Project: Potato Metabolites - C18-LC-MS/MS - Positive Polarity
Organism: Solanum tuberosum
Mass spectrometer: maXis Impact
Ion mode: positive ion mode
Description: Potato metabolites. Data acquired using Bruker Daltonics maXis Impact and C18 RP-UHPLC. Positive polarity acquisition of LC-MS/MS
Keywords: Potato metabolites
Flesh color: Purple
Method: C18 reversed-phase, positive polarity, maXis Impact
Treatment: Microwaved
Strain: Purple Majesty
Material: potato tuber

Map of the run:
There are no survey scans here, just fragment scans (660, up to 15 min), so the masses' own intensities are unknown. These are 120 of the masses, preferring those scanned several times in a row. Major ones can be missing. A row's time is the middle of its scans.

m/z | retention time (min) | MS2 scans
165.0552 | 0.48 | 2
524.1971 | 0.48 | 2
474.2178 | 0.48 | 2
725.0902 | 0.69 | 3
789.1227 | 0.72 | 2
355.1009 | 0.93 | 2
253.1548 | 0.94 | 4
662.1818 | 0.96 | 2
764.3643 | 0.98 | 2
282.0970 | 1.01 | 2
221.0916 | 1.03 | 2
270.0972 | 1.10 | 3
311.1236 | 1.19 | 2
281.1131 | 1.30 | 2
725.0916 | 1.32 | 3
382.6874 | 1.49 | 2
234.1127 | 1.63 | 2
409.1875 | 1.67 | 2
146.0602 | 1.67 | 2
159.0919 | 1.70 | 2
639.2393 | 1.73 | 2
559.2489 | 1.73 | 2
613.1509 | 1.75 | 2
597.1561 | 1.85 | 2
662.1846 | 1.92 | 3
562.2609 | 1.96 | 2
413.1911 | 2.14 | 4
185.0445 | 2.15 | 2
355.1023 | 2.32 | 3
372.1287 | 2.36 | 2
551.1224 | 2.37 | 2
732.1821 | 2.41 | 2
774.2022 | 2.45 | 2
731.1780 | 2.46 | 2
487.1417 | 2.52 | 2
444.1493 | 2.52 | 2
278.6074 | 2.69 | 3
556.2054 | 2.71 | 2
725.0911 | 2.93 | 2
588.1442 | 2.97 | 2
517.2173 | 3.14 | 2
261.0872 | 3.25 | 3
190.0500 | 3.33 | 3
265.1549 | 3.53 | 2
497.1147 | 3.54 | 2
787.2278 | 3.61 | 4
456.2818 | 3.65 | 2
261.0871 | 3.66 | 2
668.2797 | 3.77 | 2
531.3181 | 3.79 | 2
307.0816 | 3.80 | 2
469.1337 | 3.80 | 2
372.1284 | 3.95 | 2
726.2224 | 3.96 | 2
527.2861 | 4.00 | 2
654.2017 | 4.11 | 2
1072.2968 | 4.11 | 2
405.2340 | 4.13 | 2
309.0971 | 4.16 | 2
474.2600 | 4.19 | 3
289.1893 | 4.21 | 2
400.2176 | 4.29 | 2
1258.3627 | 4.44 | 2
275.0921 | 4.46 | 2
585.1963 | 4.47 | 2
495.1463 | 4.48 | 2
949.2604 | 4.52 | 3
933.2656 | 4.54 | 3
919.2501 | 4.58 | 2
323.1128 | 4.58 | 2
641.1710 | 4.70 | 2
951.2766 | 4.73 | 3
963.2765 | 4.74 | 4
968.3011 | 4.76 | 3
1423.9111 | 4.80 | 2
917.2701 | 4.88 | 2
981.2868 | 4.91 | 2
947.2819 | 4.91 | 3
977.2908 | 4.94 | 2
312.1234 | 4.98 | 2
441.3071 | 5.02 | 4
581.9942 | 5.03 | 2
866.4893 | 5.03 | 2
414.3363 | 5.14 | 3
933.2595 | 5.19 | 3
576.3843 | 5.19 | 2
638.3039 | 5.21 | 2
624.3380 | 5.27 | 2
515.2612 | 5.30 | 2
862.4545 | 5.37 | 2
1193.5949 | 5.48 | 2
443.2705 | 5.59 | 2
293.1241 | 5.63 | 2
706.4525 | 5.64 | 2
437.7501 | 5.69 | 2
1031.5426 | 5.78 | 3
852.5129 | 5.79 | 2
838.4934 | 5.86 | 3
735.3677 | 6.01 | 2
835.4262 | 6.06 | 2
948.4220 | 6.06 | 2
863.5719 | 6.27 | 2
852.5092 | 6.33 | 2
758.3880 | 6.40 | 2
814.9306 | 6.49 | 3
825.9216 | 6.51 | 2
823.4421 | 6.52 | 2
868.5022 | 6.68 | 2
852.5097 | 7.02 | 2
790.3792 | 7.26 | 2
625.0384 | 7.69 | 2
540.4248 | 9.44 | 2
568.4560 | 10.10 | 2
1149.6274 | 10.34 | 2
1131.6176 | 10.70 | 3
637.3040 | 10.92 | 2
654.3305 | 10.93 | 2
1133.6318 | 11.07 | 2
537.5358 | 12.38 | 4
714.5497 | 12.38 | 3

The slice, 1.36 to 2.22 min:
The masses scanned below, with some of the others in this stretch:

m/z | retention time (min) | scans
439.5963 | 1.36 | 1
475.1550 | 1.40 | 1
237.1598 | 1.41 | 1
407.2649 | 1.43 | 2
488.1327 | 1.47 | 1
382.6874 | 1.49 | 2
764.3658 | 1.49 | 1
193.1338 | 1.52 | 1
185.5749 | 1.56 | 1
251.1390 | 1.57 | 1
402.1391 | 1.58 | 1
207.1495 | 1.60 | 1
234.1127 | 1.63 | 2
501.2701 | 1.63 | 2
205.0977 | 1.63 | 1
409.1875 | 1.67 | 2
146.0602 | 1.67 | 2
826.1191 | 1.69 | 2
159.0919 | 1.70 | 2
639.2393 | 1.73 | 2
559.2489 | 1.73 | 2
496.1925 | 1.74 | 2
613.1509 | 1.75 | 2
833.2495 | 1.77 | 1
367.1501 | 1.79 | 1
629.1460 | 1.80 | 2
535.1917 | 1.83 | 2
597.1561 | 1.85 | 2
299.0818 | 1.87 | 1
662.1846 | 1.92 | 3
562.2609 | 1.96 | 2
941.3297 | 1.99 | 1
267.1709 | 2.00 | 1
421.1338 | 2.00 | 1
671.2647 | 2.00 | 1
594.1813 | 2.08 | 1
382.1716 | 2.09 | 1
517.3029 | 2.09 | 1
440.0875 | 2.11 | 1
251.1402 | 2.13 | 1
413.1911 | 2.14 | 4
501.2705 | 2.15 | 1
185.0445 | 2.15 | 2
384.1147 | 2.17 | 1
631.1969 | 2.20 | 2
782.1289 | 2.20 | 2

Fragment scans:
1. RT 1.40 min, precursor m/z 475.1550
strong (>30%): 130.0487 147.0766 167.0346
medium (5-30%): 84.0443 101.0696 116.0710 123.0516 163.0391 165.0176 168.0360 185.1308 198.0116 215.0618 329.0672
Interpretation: Low-mass fragments fit 116.0710 C5H10NO2+, 101.0696 C4H9N2O+, 84.0443 C4H6NO+.

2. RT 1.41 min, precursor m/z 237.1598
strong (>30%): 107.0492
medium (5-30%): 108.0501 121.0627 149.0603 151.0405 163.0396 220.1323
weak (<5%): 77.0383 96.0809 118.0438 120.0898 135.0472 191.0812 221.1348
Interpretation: Tentative composition C13H21N2O2+. A better scan would help confirm this.
Peak assignments: 107.0492 C7H7O+; 149.0603 C9H9O2+ loss of C4H12N2; 220.1323 C13H18NO2+ loss of NH3
Chance of each structure for C13H20N2O2 [M+H]+: N-(4-aminobutyl)-3-(4-hydroxyphenyl)propanimidic acid, NCCCCNC(=O)CCc1ccc(O)cc1 (11%); none of these (89%)

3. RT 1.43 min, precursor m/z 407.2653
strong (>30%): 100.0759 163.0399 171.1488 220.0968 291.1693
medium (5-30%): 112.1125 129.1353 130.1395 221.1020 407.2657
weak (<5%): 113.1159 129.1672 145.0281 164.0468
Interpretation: Likely formula C21H34N4O4 ([M+H]+, ion C21H35N4O4+).
Peak assignments: 100.0759 C5H10NO+; 112.1125 C7H14N+; 145.0281 C9H5O2+; 163.0399 C9H7O3+; 171.1488 C9H19N2O+; 220.0968 C12H14NO3+; 291.1693 C16H23N2O3+; 407.2657 C21H35N4O4+ (precursor)

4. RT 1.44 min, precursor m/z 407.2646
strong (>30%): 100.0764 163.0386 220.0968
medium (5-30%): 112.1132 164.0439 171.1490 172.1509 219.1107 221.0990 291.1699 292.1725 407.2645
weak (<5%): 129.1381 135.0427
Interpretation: Likely formula C21H34N4O4 ([M+H]+, ion C21H35N4O4+).
Peak assignments: 100.0764 C5H10NO+; 112.1132 C7H14N+; 129.1381 C7H17N2+; 163.0386 C9H7O3+; 171.1490 C9H19N2O+; 220.0968 C12H14NO3+; 291.1699 C16H23N2O3+; 407.2645 C21H35N4O4+ (precursor)

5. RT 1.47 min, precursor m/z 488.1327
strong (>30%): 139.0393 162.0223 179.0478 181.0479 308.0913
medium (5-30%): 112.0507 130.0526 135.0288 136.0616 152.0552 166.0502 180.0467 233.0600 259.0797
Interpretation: Tentative composition C19H26N3O10S+. Class: Carboxylic acids and derivatives.
Peak assignments: 112.0507 C4H6N3O+; 135.0288 C4H7O5+; 136.0616 C4H10NO4+; 139.0393 C7H7O3+; 152.0552 C4H10NO5+; 162.0223 C5H8NO3S+; 166.0502 C8H8NO3+; 180.0467 C9H10NOS+

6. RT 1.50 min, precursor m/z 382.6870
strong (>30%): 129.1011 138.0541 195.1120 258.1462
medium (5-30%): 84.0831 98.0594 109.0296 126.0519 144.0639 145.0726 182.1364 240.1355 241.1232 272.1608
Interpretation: Low-mass fragments fit 109.0296 C6H5O2+.

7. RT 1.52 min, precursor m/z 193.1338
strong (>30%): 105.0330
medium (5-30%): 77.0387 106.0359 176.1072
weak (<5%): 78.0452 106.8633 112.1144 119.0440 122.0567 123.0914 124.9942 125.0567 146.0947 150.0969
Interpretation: Likely formula C11H16N2O ([M+H]+, ion C11H17N2O+). Class: Benzene and substituted derivatives.
Peak assignments: 77.0387 C6H5+; 105.0330 C7H5O+ loss of C4H12N2; 176.1072 C11H14NO+ loss of NH3

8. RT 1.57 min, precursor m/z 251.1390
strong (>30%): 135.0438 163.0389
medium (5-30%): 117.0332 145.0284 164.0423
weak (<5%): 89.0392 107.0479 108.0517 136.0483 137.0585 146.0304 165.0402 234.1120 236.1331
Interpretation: Composition C13H19N2O3+; not identified further. Class: Cinnamic acids and derivatives.
Peak assignments: 117.0332 C8H5O+; 135.0438 C8H7O2+; 163.0389 C9H7O3+ loss of C4H12N2

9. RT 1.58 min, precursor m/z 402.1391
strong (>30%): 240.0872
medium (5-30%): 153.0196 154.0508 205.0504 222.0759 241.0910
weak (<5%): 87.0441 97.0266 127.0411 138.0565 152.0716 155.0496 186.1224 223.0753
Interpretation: Tentative composition C17H24NO10+.
Peak assignments: 152.0716 C8H10NO2+; 154.0508 C7H8NO3+; 205.0504 C11H9O4+; 222.0759 C11H12NO4+; 240.0872 C11H14NO5+

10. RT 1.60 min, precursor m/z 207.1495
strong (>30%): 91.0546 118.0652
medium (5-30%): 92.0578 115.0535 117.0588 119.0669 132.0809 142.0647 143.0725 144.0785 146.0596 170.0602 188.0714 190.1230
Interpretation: Likely formula C12H18N2O ([M+H]+, ion C12H19N2O+).
Peak assignments: 91.0546 C7H7+; 115.0535 C9H7+; 118.0652 C8H8N+ loss of C4H11NO; 132.0809 C9H10N+ loss of C3H9NO; 190.1230 C12H16NO+ loss of NH3

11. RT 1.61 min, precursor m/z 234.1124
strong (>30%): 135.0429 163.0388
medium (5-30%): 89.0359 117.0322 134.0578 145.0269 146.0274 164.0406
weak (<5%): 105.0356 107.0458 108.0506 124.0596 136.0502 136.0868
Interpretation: Tentative composition C13H16NO3+. Another ion of the same compound would help confirm this.
Peak assignments: 117.0322 C8H5O+; 135.0429 C8H7O2+ loss of C5H9NO; 163.0388 C9H7O3+ loss of C4H9N

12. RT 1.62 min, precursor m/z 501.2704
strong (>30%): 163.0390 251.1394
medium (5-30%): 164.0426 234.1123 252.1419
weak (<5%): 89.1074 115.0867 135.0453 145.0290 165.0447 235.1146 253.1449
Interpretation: Composition C26H37N4O6+; not identified further. Class: Cinnamic acids and derivatives.
Peak assignments: 163.0390 C9H7O3+; 234.1123 C13H16NO3+; 251.1394 C13H19N2O3+

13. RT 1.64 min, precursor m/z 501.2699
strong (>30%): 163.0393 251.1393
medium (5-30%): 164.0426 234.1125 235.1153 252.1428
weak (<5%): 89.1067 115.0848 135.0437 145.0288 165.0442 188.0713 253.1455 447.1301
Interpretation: Composition C26H37N4O6+; not identified further.
Peak assignments: 163.0393 C9H7O3+; 188.0713 C11H10NO2+; 234.1125 C13H16NO3+; 251.1393 C13H19N2O3+

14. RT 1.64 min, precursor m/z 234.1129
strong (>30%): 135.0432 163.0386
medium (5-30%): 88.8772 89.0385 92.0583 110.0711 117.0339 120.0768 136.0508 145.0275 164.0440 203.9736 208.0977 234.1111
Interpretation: Composition C13H16NO3+; not identified further.
Peak assignments: 89.0385 C7H5+; 117.0339 C8H5O+; 135.0432 C8H7O2+ loss of C5H9NO; 145.0275 C9H5O2+ loss of C4H11NO; 163.0386 C9H7O3+ loss of C4H9N; 208.0977 C11H14NO3+ loss of C2H2; 234.1111 C13H16NO3+ (precursor)

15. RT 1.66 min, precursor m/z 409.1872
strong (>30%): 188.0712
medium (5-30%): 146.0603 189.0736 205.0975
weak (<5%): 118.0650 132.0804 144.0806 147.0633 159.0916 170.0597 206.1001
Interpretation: Composition C22H25N4O4+; not identified further. Class: Indoles and derivatives.
Peak assignments: 146.0603 C9H8NO+; 188.0712 C11H10NO2+; 205.0975 C11H13N2O2+

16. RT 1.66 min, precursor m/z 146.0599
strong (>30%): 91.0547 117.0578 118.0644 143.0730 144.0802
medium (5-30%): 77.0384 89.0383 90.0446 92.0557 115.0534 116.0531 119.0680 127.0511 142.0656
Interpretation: Composition C9H8NO+; not identified further. Class: Indoles and derivatives. May be an in-source fragment.
Peak assignments: 77.0384 C6H5+ loss of C3H3NO; 89.0383 C7H5+ loss of C2H3NO; 91.0547 C7H7+ loss of C2HNO; 118.0644 C8H8N+ loss of CO

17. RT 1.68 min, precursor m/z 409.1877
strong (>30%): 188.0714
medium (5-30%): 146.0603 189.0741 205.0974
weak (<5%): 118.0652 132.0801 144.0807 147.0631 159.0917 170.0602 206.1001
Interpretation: Composition C22H25N4O4+; not identified further. Class: Indoles and derivatives.
Peak assignments: 144.0807 C10H10N+; 146.0603 C9H8NO+; 159.0917 C10H11N2+; 188.0714 C11H10NO2+; 205.0974 C11H13N2O2+

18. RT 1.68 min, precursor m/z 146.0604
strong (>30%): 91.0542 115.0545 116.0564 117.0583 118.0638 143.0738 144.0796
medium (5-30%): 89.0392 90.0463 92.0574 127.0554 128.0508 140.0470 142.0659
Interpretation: Composition C9H8NO+; not identified further. Class: Indoles and derivatives. May be an in-source fragment.
Peak assignments: 89.0392 C7H5+ loss of C2H3NO; 91.0542 C7H7+ loss of C2HNO; 118.0638 C8H8N+ loss of CO

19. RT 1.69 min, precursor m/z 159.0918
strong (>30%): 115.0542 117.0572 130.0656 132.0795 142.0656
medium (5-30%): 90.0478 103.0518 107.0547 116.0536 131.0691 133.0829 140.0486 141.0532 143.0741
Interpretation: Likely formula C10H10N2 ([M+H]+, ion C10H11N2+). Class: Indoles and derivatives.
Peak assignments: 115.0542 C9H7+ loss of CH4N2; 130.0656 C9H8N+ loss of CH3N; 132.0795 C9H10N+ loss of HCN; 142.0656 C10H8N+ loss of NH3
Chance of each structure for C10H10N2 [M+H]+: 1,2,3,4-tetrahydropyrrolo[2,3-b]indole, c1ccc2c3c([nH]c2c1)NCC3 (39%); 3-(aziridin-2-yl)-1H-indole, c1ccc2c(C3CN3)c[nH]c2c1 (10%); 2-(1H-indol-3-yl)ethanimine, N=CCc1c[nH]c2ccccc12 (6%); none of these (45%)

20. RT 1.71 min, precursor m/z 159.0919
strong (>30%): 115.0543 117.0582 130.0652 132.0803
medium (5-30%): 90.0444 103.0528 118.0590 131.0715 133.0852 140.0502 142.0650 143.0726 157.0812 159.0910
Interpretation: Likely formula C10H10N2 ([M+H]+, ion C10H11N2+). Class: Indoles and derivatives.
Peak assignments: 103.0528 C8H7+ loss of C2H4N2; 115.0543 C9H7+ loss of CH4N2; 130.0652 C9H8N+ loss of CH3N; 132.0803 C9H10N+ loss of HCN; 142.0650 C10H8N+ loss of NH3; 159.0910 C10H11N2+ (precursor)
Chance of each structure for C10H10N2 [M+H]+: 1,2,3,4-tetrahydropyrrolo[2,3-b]indole, c1ccc2c3c([nH]c2c1)NCC3 (39%); 3-(aziridin-2-yl)-1H-indole, c1ccc2c(C3CN3)c[nH]c2c1 (10%); 2-(1H-indol-3-yl)ethanimine, N=CCc1c[nH]c2ccccc12 (6%); none of these (45%)

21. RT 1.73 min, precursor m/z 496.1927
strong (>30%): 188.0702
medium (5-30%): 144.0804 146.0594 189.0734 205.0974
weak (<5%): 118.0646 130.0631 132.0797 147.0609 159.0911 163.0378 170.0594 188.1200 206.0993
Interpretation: Composition C22H30N3O10+; not identified further.
Peak assignments: 132.0797 C9H10N+; 144.0804 C10H10N+; 146.0594 C9H8NO+; 159.0911 C10H11N2+; 188.0702 C11H10NO2+; 205.0974 C11H13N2O2+

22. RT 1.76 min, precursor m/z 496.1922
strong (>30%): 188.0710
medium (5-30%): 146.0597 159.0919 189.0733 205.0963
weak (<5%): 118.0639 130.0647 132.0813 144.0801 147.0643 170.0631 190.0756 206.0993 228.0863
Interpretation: Composition C22H30N3O10+; not identified further. Class: Carboxylic acids and derivatives.
Peak assignments: 146.0597 C9H8NO+; 159.0919 C10H11N2+; 188.0710 C11H10NO2+; 205.0963 C11H13N2O2+

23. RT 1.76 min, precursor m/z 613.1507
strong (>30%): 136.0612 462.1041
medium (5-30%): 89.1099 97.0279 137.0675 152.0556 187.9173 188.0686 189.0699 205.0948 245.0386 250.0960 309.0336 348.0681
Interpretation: Likely formula C20H25N10O11P ([M+H]+, ion C20H26N10O11P+).
Peak assignments: 97.0279 C5H5O2+
Chance of each structure for C20H25N10O11P [M+H]+: Nc1nc2c(ncn2C2OC(COP(=O)(O)OC3C(CO)OC(n4cnc5c(N)ncnc54)C3O)C(O)C2O)c(=O)[nH]1 (19%); Nc1nc2c(ncn2C2OC(CO)C(O)C2OP(=O)(O)OCC2OC(n3cnc4c(N)ncnc43)C(O)C2O)c(=O)[nH]1 (11%); Nc1nc2c(ncn2C2OC(COP(=O)(O)OCC3OC(n4cnc5c(N)ncnc54)C(O)C3O)C(O)C2O)c(=O)[nH]1 (7%); Nc1nc2c(ncn2C2OC(CO)C(OP(=O)(O)OCC3OC(n4cnc5c(N)ncnc54)C(O)C3O)C2O)c(=O)[nH]1 (6%); COC1OC(n2cnc3c(=O)[nH]c(N)nc32)C(O)C1OP(=O)(O)OCC1OC(n2cnc3c(N)ncnc32)C(O)C1O (4%); none of these (53%)

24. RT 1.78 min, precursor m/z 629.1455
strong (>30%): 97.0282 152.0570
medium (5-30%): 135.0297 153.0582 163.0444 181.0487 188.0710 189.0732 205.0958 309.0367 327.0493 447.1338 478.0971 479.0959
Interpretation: Likely formula C20H25N10O12P ([M+H]+, ion C20H26N10O12P+).
Peak assignments: 97.0282 C5H5O2+

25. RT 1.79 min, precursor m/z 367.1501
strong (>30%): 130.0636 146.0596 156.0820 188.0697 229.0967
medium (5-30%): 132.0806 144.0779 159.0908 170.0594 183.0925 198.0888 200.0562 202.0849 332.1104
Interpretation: Tentatively 1-beta-D-Glucopyranosyl-L-tryptophan, NC(Cc1cn(C2OC(CO)C(O)C(O)C2O)c2ccccc12)C(=O)O (C17H22N2O7, [M+H]+). Class: Nucleoside and nucleotide analogues.
Peak assignments: 132.0806 C9H10N+; 146.0596 C9H8NO+; 159.0908 C10H11N2+; 170.0594 C11H8NO+; 183.0925 C12H11N2+; 188.0697 C11H10NO2+; 200.0562 C8H10NO5+; 202.0849 C12H12NO2+; 229.0967 C13H13N2O2+; 332.1104 C17H18NO6+ loss of H2O + NH3
Chance of each structure for C17H22N2O7 [M+H]+: 1-beta-D-Glucopyranosyl-L-tryptophan, NC(Cc1cn(C2OC(CO)C(O)C(O)C2O)c2ccccc12)C(=O)O (67%); Tryptophan 2-C-mannoside, NC(Cc1c(C2OC(CO)C(O)C(O)C2O)[nH]c2ccccc12)C(=O)O (9%); none of these (24%)

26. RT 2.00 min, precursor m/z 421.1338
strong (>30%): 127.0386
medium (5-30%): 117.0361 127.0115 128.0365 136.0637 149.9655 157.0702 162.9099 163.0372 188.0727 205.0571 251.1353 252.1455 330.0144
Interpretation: Likely formula C17H24O12 ([M+H]+, ion C17H25O12+).
Peak assignments: 127.0386 C6H7O3+
Chance of each structure for C17H24O12 [M+H]+: Cc1oc(=O)ccc1OC1OC(COC2OCC(O)(CO)C2O)C(O)C(O)C1O (14%); Cc1occc(=O)c1OC1OC(COC2OCC(O)(CO)C2O)C(O)C(O)C1O (7%); none of these (79%)

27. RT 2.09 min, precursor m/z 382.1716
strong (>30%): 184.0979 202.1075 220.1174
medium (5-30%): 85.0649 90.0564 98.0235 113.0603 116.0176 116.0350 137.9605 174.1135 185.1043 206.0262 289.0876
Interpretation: Tentative composition C15H28NO10+.
Peak assignments: 85.0649 C5H9O+; 98.0235 C4H4NO2+; 113.0603 C6H9O2+; 116.0350 C4H6NO3+; 174.1135 C8H16NO3+; 184.0979 C9H14NO3+; 202.1075 C9H16NO4+; 220.1174 C9H18NO5+
Chance of each structure for C15H27NO10 [M+H]+: CC(C)(COC1OC(CO)C(O)C(O)C1O)C(O)C(=O)NCCC(=O)O (14%); none of these (86%)

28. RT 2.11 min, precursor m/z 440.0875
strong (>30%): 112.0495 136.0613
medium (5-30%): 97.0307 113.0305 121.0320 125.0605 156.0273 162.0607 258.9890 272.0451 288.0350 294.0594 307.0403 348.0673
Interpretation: Formula candidates: C16H18N5O8S+, score 0.17. Low-mass fragments fit 125.0605 C7H9O2+, 112.0495 C4H6N3O+.

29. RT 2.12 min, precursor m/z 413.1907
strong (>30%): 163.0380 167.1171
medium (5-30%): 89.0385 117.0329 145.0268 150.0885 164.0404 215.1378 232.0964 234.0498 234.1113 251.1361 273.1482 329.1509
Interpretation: Likely formula C19H28N2O8 ([M+H]+, ion C19H29N2O8+). Class: Cinnamic acids and derivatives. A better scan would help confirm this.
Peak assignments: 89.0385 C7H5+; 117.0329 C8H5O+; 163.0380 C9H7O3+; 167.1171 C9H15N2O+; 215.1378 C10H19N2O3+; 232.0964 C13H14NO3+; 234.1113 C13H16NO3+; 273.1482 C17H21O3+; 329.1509 C18H21N2O4+
Chance of each structure for C19H28N2O8 [M+H]+: O=C(C=Cc1ccc(O)c(O)c1)NCCCCNCC(=O)C(O)C(O)C(O)CO (in silico) (15%); none of these (85%)

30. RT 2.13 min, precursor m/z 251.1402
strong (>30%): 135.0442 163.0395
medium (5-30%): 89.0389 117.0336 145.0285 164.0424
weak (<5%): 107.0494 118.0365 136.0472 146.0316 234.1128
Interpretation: Composition C13H19N2O3+; not identified further. Class: Cinnamic acids and derivatives.
Peak assignments: 89.0389 C7H5+; 117.0336 C8H5O+; 135.0442 C8H7O2+; 163.0395 C9H7O3+ loss of C4H12N2

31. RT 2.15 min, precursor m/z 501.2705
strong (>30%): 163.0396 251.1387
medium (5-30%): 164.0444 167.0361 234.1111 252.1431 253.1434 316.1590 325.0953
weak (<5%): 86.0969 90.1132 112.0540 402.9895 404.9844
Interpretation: Composition C26H37N4O6+; not identified further. Class: Cinnamic acids and derivatives.
Peak assignments: 86.0969 C5H12N+; 163.0396 C9H7O3+; 251.1387 C13H19N2O3+

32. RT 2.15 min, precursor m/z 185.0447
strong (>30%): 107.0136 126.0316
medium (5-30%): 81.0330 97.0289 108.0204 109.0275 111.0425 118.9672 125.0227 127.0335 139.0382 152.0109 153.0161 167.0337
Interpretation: Tentatively 4-O-methylgallic acid, COc1c(O)cc(C(=O)O)cc1O or a related isomer (C8H8O5, [M+H]+). Class: Benzene and substituted derivatives.
Peak assignments: 81.0330 C5H5O+; 97.0289 C5H5O2+ loss of C3H4O3; 109.0275 C6H5O2+ loss of C2H4O3; 125.0227 C6H5O3+ loss of C2H4O2; 139.0382 C7H7O3+ loss of CH2O2; 167.0337 C8H7O4+ loss of H2O

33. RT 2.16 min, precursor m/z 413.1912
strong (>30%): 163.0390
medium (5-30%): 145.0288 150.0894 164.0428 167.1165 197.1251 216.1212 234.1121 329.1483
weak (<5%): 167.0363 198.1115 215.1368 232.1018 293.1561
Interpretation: Likely formula C19H28N2O8 ([M+H]+, ion C19H29N2O8+). Class: Cinnamic acids and derivatives.
Peak assignments: 145.0288 C9H5O2+; 163.0390 C9H7O3+; 167.1165 C9H15N2O+; 198.1115 C10H16NO3+; 216.1212 C10H18NO4+; 234.1121 C13H16NO3+; 329.1483 C18H21N2O4+
Chance of each structure for C19H28N2O8 [M+H]+: O=C(C=Cc1ccc(O)c(O)c1)NCCCCNCC(=O)C(O)C(O)C(O)CO (in silico) (18%); none of these (82%)

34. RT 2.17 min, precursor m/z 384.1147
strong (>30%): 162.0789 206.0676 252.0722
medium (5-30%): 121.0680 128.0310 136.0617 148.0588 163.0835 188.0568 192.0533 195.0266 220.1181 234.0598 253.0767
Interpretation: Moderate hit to S-N6-succinyladenosine, O=C(O)CC(Nc1ncnc2c1ncn2C1OC(CO)C(O)C1O)C(=O)O; C14H17N5O8 as [M+H]+. The formula is firmer than the structure.
Peak assignments: 136.0617 C5H6N5+; 188.0568 C8H6N5O+; 206.0676 C8H8N5O2+; 234.0598 C8H12NO7+; 252.0722 C9H10N5O4+

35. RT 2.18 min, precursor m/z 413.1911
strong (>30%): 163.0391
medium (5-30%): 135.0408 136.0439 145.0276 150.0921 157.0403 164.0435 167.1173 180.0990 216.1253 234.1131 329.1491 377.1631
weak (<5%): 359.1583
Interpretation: Likely formula C19H28N2O8 ([M+H]+, ion C19H29N2O8+).
Peak assignments: 135.0408 C3H7N2O4+; 145.0276 C9H5O2+; 150.0921 C9H12NO+; 157.0403 C9H5N2O+; 163.0391 C9H7O3+; 167.1173 C9H15N2O+; 234.1131 C13H16NO3+; 329.1491 C18H21N2O4+; 359.1583 C19H23N2O5+ loss of 3 H2O
Chance of each structure for C19H28N2O8 [M+H]+: O=C(C=Cc1ccc(O)c(O)c1)NCCCCNCC(=O)C(O)C(O)C(O)CO (in silico) (18%); none of these (82%)

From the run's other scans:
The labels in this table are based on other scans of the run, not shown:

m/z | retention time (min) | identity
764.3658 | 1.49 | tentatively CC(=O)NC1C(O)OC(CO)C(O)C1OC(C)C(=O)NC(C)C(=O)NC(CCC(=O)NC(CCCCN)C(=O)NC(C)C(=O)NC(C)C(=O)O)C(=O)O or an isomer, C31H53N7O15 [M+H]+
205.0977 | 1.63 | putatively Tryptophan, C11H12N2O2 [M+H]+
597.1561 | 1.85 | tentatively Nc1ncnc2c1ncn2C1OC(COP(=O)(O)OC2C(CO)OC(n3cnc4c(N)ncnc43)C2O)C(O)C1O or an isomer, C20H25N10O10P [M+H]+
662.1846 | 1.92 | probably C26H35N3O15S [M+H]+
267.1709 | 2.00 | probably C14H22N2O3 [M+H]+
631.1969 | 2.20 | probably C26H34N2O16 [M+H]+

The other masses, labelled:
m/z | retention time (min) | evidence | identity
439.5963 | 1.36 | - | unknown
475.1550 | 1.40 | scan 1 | unknown
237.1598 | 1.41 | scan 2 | tentatively C13H21N2O2+
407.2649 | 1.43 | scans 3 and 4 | probably C21H34N4O4 [M+H]+
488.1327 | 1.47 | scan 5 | tentatively C19H26N3O10S+
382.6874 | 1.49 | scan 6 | unknown
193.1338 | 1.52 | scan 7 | probably C11H16N2O [M+H]+
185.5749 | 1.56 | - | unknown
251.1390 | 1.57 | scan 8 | C13H19N2O3+
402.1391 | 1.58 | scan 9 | tentatively C17H24NO10+
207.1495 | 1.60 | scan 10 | probably C12H18N2O [M+H]+
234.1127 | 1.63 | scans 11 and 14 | tentatively C13H16NO3+
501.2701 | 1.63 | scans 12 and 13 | C26H37N4O6+
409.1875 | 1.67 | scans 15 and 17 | C22H25N4O4+
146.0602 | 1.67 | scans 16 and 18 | C9H8NO+
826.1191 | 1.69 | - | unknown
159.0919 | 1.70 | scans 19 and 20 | probably C10H10N2 [M+H]+
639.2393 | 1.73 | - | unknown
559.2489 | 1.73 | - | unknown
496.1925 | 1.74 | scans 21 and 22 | C22H30N3O10+
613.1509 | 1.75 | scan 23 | probably C20H25N10O11P [M+H]+
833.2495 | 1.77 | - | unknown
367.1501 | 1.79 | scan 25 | tentatively 1-beta-D-Glucopyranosyl-L-tryptophan, C17H22N2O7 [M+H]+
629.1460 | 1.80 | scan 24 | probably C20H25N10O12P [M+H]+
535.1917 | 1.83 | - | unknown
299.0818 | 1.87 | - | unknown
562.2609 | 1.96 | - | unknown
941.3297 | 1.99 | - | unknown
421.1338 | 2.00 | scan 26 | probably C17H24O12 [M+H]+
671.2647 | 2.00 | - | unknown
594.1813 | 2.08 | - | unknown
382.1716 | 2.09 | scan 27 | tentatively C15H28NO10+
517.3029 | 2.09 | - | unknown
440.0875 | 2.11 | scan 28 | unknown
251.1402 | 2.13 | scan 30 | C13H19N2O3+
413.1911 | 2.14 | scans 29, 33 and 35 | probably C19H28N2O8 [M+H]+
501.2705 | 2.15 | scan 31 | C26H37N4O6+
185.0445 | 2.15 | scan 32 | tentatively 4-O-methylgallic acid or an isomer, C8H8O5 [M+H]+
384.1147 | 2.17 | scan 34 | tentatively S-N6-succinyladenosine or an isomer, C14H17N5O8 [M+H]+
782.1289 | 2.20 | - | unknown